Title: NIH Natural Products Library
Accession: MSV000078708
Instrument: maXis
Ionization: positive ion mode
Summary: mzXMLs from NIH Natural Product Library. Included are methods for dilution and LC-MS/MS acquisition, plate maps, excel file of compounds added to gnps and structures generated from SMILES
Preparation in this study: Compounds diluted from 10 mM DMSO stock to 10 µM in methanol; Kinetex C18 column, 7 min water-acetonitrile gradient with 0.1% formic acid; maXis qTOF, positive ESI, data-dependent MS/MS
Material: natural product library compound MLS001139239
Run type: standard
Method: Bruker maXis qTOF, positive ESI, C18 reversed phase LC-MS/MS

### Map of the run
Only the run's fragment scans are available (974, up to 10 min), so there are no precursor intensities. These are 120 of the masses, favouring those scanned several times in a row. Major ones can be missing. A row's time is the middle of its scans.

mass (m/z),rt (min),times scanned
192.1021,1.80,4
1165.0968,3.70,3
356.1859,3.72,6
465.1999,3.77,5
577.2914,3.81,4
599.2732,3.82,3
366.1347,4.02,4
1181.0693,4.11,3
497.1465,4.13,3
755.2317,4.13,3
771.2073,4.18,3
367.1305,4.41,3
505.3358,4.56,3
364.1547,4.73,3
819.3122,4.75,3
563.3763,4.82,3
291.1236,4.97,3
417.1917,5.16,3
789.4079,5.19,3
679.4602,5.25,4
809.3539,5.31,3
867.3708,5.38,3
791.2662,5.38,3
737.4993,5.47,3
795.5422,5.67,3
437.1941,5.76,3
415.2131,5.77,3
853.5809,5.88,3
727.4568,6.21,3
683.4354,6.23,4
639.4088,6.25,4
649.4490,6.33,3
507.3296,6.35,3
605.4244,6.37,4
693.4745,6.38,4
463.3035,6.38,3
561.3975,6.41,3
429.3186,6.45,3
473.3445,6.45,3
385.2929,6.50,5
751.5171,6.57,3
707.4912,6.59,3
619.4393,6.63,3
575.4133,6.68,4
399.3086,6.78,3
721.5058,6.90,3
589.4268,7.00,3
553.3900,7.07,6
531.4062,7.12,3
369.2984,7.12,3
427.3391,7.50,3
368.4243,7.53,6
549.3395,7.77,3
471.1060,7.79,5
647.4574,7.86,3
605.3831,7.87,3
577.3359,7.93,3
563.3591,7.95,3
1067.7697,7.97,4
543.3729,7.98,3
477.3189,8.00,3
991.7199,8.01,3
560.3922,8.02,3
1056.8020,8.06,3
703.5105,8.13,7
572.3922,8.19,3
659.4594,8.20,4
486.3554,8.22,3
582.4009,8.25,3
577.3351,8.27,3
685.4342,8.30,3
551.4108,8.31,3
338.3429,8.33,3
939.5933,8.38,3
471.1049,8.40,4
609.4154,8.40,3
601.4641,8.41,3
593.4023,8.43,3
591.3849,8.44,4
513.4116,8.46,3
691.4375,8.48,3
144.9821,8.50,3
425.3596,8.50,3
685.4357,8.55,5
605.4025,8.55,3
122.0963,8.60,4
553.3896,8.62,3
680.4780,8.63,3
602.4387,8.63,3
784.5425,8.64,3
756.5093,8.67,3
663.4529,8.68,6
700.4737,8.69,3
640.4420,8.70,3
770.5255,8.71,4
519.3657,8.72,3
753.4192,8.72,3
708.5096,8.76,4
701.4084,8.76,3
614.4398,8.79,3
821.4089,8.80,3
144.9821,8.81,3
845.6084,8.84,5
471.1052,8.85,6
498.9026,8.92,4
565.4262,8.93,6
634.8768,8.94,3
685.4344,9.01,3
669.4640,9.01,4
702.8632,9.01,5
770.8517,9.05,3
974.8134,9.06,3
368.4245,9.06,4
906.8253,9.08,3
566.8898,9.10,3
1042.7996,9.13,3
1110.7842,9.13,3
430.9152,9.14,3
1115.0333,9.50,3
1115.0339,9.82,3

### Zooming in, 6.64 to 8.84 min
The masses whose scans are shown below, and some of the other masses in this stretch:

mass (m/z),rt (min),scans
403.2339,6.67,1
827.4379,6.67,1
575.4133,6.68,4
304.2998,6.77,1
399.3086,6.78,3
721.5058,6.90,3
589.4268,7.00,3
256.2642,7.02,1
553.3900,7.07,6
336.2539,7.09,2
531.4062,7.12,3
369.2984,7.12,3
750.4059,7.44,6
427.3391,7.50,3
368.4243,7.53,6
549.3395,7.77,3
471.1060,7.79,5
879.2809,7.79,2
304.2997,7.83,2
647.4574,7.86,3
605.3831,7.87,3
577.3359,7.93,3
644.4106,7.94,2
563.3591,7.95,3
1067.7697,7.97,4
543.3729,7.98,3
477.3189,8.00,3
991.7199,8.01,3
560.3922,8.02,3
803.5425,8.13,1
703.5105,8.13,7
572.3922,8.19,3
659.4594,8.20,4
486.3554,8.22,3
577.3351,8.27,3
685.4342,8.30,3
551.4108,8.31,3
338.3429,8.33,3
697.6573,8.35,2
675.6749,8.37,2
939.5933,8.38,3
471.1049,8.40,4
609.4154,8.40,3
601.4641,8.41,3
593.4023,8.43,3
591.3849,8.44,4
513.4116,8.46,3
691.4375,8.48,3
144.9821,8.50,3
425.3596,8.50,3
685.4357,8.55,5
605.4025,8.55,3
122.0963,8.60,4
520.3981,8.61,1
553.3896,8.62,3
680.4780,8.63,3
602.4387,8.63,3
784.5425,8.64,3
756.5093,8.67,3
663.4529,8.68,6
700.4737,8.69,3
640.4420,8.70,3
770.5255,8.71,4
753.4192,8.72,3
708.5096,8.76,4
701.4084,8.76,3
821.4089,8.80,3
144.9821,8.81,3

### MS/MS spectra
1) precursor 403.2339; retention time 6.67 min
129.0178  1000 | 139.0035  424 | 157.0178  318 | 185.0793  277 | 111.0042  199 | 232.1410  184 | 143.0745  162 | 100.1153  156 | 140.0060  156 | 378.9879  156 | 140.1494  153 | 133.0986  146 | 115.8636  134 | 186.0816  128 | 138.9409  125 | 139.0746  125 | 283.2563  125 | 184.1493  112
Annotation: Tentative composition C20H35O8+. Some main peaks are unassigned, so the spectrum may be mixed.

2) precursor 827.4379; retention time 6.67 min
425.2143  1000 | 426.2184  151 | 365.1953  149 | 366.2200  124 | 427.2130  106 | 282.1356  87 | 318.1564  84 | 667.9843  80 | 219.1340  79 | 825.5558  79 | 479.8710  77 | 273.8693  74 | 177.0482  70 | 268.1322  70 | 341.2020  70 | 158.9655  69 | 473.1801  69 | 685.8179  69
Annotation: Tentative composition C40H68NaO16+.
Peak formulas, by exact mass: 219.1340 C12H20NaO2+; 473.1801 C16H34NaO14+

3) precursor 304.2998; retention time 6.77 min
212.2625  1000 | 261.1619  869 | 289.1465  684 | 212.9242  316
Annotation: The ion is C21H38N+. A better scan would help confirm this. Some main peaks are unassigned, so the spectrum may be mixed.

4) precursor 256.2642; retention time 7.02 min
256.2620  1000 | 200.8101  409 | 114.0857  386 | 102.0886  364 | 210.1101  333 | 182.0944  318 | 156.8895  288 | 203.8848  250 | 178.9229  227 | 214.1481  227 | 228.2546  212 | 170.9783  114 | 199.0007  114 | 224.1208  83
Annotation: Tentative composition C16H34NO+. A better scan would help confirm this. Some main peaks are unassigned, so the spectrum may be mixed.

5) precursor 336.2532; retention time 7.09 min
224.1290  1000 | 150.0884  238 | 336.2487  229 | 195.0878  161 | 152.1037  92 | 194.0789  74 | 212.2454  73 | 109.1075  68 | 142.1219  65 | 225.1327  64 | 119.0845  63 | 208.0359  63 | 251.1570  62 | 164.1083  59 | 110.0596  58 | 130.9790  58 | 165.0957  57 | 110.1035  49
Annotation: C20H34NO3+; most likely C20H33NO3 as [M+H]+. No structure assigned.
Peak formulas, by exact mass: 110.0596 C6H8NO+; 119.0845 C9H11+; 142.1219 C8H16NO+; 164.1083 C10H14NO+; 224.1290 C12H18NO3+

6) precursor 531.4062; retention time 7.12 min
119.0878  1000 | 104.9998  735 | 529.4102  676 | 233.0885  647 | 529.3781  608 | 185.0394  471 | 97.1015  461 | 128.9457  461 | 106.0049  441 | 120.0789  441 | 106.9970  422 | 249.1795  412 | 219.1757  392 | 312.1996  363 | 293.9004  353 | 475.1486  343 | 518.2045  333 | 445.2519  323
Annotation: By mass alone: 97.1015 C7H13+.

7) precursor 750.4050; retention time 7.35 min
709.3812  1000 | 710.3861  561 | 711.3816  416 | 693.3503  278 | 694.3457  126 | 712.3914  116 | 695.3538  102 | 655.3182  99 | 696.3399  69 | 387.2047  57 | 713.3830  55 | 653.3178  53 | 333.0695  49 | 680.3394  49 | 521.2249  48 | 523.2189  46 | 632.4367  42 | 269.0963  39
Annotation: Neutral losses: C4H8 to 694.3457. Ranked ion formulas (unconfirmed): C39H60NO13+, score 0.12.

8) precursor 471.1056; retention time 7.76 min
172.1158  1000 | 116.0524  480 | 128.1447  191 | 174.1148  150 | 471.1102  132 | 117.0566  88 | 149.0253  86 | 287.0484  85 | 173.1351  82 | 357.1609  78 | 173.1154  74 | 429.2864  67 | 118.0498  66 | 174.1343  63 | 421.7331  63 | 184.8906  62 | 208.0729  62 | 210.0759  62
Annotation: By mass alone: 128.1447 C8H18N+, 118.0498 C4H8NO3+. Ranked ion formulas (unconfirmed): C19H23N2O10S+, score 0.23.

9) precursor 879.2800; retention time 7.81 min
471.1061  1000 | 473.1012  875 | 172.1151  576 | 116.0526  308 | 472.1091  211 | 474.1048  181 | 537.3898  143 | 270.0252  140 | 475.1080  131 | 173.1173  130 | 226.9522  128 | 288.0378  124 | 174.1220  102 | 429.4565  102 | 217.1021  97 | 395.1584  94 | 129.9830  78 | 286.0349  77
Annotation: Not annotated.

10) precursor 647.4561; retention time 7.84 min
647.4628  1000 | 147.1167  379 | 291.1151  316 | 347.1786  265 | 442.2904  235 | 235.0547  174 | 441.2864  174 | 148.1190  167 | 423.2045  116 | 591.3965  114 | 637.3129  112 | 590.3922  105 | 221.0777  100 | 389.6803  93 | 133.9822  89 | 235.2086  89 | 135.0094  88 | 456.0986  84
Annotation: Tentative composition C42H64O3P+. A better scan would help confirm this.

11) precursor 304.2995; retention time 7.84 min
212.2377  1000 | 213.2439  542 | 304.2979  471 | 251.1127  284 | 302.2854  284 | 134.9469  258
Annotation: The ion is C21H38N+.
Peak formulas, by exact mass: 212.2377 C14H30N+ loss of C7H8; 304.2979 C21H38N+ (precursor)

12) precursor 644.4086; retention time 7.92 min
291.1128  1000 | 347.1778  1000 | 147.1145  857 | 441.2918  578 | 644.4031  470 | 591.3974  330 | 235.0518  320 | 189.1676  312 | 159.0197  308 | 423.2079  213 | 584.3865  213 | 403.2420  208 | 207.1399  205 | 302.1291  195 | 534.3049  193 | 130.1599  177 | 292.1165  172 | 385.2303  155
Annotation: Neutral losses: C2H4O2 to 584.3865. By mass alone: 130.1599 C8H20N+.

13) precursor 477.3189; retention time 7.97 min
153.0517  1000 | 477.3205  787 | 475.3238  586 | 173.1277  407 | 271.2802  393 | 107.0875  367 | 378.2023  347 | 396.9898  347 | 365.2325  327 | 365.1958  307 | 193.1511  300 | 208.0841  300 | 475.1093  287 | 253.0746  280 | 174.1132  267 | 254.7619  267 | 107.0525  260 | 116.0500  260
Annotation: Tentative composition C26H46NaO6+. A better scan would help confirm this. Some main peaks are unassigned, so the spectrum may be mixed.

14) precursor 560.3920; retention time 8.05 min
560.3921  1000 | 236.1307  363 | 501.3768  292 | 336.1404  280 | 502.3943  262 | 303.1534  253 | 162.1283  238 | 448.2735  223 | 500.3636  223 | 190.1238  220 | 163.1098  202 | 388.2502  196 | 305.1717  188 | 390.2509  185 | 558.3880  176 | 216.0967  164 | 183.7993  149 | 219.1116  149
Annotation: C31H55NNaO6+; most likely C31H55NO6 as [M+Na]+. No structure assigned. A better scan would help confirm this.
Peak formulas, by exact mass: 162.1283 C11H16N+; 163.1098 C9H16NaO+; 190.1238 C12H16NO+; 236.1307 C13H18NO3+; 305.1717 C16H26NaO4+; 336.1404 C15H23NNaO6+; 388.2502 C21H35NNaO4+; 448.2735 C23H39NNaO6+; 502.3943 C31H52NO4+

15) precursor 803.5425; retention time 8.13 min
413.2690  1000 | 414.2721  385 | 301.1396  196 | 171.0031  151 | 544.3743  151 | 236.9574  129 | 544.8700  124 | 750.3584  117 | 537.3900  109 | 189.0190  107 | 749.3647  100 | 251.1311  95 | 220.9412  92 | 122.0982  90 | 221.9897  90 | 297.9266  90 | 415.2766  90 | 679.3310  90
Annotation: Tentative composition C48H76NaO8+.
Peak formulas, by exact mass: 251.1311 C14H19O4+; 301.1396 C16H22NaO4+

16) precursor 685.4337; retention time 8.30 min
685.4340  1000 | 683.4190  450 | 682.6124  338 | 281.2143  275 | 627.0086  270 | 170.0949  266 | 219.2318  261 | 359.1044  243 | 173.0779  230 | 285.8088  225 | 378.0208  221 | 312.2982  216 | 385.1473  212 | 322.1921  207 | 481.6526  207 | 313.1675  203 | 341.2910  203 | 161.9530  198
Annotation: The ion is C42H63NaO4P+. Another ion of the same compound would help confirm this.

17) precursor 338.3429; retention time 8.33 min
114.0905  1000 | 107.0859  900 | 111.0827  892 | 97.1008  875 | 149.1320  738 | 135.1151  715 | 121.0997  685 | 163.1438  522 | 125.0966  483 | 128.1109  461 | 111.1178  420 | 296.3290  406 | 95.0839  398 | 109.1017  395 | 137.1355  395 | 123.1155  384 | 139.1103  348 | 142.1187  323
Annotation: The ion is C22H44NO+.
Peak formulas, by exact mass: 95.0839 C7H11+; 97.1008 C7H13+; 107.0859 C8H11+; 109.1017 C8H13+; 111.1178 C8H15+; 114.0905 C6H12NO+; 121.0997 C9H13+; 123.1155 C9H15+; 125.0966 C8H13O+; 139.1103 C9H15O+; 149.1320 C11H17+; 296.3290 C20H42N+ loss of C2H2O

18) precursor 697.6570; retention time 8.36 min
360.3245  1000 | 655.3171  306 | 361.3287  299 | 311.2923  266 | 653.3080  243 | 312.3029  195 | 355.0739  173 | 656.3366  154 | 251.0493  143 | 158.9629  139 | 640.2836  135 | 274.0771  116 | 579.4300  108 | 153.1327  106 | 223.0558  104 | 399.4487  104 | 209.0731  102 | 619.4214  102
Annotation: The ion is C44H86N2NaO2+. Another ion of the same compound would help confirm this.

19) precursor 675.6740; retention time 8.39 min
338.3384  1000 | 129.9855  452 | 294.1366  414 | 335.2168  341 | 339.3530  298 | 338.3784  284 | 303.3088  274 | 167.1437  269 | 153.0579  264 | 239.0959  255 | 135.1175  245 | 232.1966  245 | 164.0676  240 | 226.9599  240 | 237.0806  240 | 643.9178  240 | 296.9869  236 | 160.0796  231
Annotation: Tentative composition C44H87N2O2+. A better scan would help confirm this.

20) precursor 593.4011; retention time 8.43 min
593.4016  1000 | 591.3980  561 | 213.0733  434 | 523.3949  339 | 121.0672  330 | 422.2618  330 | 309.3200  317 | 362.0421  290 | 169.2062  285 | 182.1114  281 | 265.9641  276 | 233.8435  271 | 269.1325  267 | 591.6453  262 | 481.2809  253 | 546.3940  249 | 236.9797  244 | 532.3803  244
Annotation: The ion is C32H58NaO8+. A better scan would help confirm this.

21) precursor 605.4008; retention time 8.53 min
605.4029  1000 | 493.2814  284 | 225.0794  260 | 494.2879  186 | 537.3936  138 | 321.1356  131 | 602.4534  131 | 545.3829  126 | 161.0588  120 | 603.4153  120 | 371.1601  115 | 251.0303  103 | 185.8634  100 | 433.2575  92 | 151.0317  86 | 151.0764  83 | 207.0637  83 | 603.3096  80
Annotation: Tentative composition C33H58NaO8+. A better scan would help confirm this.

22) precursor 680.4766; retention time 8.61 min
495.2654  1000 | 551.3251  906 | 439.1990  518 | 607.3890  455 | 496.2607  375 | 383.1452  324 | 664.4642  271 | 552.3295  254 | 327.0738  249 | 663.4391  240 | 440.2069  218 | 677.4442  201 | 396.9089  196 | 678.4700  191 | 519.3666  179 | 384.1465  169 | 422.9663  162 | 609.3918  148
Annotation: The ion is C42H67NO4P+. Another ion of the same compound would help confirm this.

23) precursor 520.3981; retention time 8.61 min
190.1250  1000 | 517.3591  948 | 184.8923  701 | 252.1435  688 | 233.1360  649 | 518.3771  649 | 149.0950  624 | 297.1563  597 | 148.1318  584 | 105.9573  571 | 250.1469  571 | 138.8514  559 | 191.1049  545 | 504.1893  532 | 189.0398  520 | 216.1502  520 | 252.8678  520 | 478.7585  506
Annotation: Tentative composition C31H54NO5+. Some main peaks are unassigned, so the spectrum may be mixed.

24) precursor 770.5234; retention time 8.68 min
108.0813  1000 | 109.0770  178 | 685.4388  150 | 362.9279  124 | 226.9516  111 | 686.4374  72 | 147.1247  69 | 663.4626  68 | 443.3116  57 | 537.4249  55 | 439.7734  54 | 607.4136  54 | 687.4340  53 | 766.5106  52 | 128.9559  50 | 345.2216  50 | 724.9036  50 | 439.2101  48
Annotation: By mass alone: 147.1247 C5H15N4O+, 109.0770 C6H9N2+.

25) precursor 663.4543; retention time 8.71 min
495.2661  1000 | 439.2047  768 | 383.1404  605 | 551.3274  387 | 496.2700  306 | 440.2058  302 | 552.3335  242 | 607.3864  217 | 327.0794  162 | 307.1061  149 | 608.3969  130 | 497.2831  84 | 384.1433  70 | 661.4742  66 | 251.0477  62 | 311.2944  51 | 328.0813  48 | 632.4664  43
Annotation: C42H63O4P, [M+H]+: Tris(2,4-di-tert-butylphenyl)phosphate or an isomer (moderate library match). CC(C)(C)c1ccc(OP(=O)(Oc2ccc(C(C)(C)C)cc2C(C)(C)C)Oc2ccc(C(C)(C)C)cc2C(C)(C)C)c(C(C)(C)C)c1.
Peak formulas, by exact mass: 383.1404 C22H24O4P+; 439.2047 C26H32O4P+; 495.2661 C30H40O4P+; 551.3274 C34H48O4P+

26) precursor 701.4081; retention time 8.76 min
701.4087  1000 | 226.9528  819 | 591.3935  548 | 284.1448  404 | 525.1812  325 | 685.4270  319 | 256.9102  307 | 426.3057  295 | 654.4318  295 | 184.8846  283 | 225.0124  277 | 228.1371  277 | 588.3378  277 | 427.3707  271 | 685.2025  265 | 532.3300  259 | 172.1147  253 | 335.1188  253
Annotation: Appears at about the same time as scan 25, and the two masses fit one molecule, C42H63O4P, as [M+H]+ there and [M+K]+ here. The ion is then C42H63KO4P+.

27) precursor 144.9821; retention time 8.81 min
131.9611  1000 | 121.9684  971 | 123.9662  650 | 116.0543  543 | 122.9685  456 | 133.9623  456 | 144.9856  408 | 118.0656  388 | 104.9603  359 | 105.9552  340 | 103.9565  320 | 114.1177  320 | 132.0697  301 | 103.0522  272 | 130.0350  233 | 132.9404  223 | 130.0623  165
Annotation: Reads as inorganic or metal-containing ion. A better scan would help confirm this.

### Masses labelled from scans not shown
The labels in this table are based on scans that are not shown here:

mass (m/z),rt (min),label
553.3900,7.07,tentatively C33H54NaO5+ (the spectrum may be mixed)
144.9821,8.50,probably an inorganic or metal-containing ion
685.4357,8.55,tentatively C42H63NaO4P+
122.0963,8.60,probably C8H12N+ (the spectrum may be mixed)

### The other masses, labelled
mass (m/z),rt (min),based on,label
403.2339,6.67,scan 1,tentatively C20H35O8+ (the spectrum may be mixed)
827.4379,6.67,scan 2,tentatively C40H68NaO16+
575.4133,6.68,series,"likely a PEG-type polymer or detergent, in a series 44.026 Da apart in neutral mass"
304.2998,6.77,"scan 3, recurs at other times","probably C21H38N+ (the spectrum may be mixed) (perhaps background, or a peak's tail)"
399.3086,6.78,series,"likely a PEG-type polymer or detergent, in a series 44.026 Da apart in neutral mass"
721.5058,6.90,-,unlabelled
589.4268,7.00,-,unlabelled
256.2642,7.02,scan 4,tentatively C16H34NO+ (the spectrum may be mixed)
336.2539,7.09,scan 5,probably C20H33NO3 [M+H]+
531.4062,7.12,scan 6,unlabelled
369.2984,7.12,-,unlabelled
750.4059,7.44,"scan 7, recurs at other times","unlabelled (perhaps background, or a peak's tail)"
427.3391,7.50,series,"likely a PEG-type polymer or detergent, in a series 44.026 Da apart in neutral mass"
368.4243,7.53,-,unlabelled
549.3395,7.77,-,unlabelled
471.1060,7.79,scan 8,unlabelled
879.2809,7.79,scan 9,unlabelled
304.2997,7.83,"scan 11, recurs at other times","C21H38N+ (perhaps background, or a peak's tail)"
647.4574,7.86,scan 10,tentatively C42H64O3P+
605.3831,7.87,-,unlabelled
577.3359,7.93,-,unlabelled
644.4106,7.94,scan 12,unlabelled
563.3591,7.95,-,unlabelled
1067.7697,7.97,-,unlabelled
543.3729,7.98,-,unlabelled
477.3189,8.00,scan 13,tentatively C26H46NaO6+ (the spectrum may be mixed)
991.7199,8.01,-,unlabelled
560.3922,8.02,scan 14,probably C31H55NO6 [M+Na]+
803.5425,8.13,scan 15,tentatively C48H76NaO8+
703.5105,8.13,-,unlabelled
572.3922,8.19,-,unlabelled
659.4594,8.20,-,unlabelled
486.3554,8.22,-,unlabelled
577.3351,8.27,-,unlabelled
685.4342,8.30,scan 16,probably C42H63NaO4P+
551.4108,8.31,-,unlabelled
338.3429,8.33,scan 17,C22H44NO+
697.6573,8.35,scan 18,probably C44H86N2NaO2+
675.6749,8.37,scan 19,tentatively C44H87N2O2+
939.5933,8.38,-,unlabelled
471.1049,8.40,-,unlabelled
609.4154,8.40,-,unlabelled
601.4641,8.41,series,"likely a PEG-type polymer or detergent, in a series 44.026 Da apart in neutral mass"
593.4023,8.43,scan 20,probably C32H58NaO8+
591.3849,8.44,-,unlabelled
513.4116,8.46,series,"likely a PEG-type polymer or detergent, in a series 44.026 Da apart in neutral mass"
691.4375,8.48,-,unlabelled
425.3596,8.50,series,"likely a PEG-type polymer or detergent, in a series 44.026 Da apart in neutral mass"
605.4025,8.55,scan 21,tentatively C33H58NaO8+
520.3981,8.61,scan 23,tentatively C31H54NO5+ (the spectrum may be mixed)
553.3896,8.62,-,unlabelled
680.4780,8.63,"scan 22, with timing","probably [M+NH4]+ of the molecule that gives 663.4529 (tentatively Tris(2,4-di-tert-butylphenyl)phosphate or an isomer), usually a lab contaminant"
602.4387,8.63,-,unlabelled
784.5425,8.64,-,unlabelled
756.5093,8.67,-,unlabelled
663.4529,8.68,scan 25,"tentatively Tris(2,4-di-tert-butylphenyl)phosphate or an isomer, C42H63O4P [M+H]+, usually a lab contaminant"
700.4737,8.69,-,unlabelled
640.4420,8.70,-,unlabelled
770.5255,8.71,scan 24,unlabelled
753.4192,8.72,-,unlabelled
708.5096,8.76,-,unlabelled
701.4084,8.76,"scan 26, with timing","probably [M+K]+ of the molecule that gives 663.4529 (tentatively Tris(2,4-di-tert-butylphenyl)phosphate or an isomer), usually a lab contaminant"
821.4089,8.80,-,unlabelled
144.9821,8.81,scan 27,probably an inorganic or metal-containing ion

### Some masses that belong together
- At 8.68 min, 3 masses probably come from one molecule, tentatively Tris(2,4-di-tert-butylphenyl)phosphate or an isomer (C42H63O4P), usually a lab contaminant: 663.4529 [M+H]+, 680.4780 [M+NH4]+ and 701.4084 [M+K]+.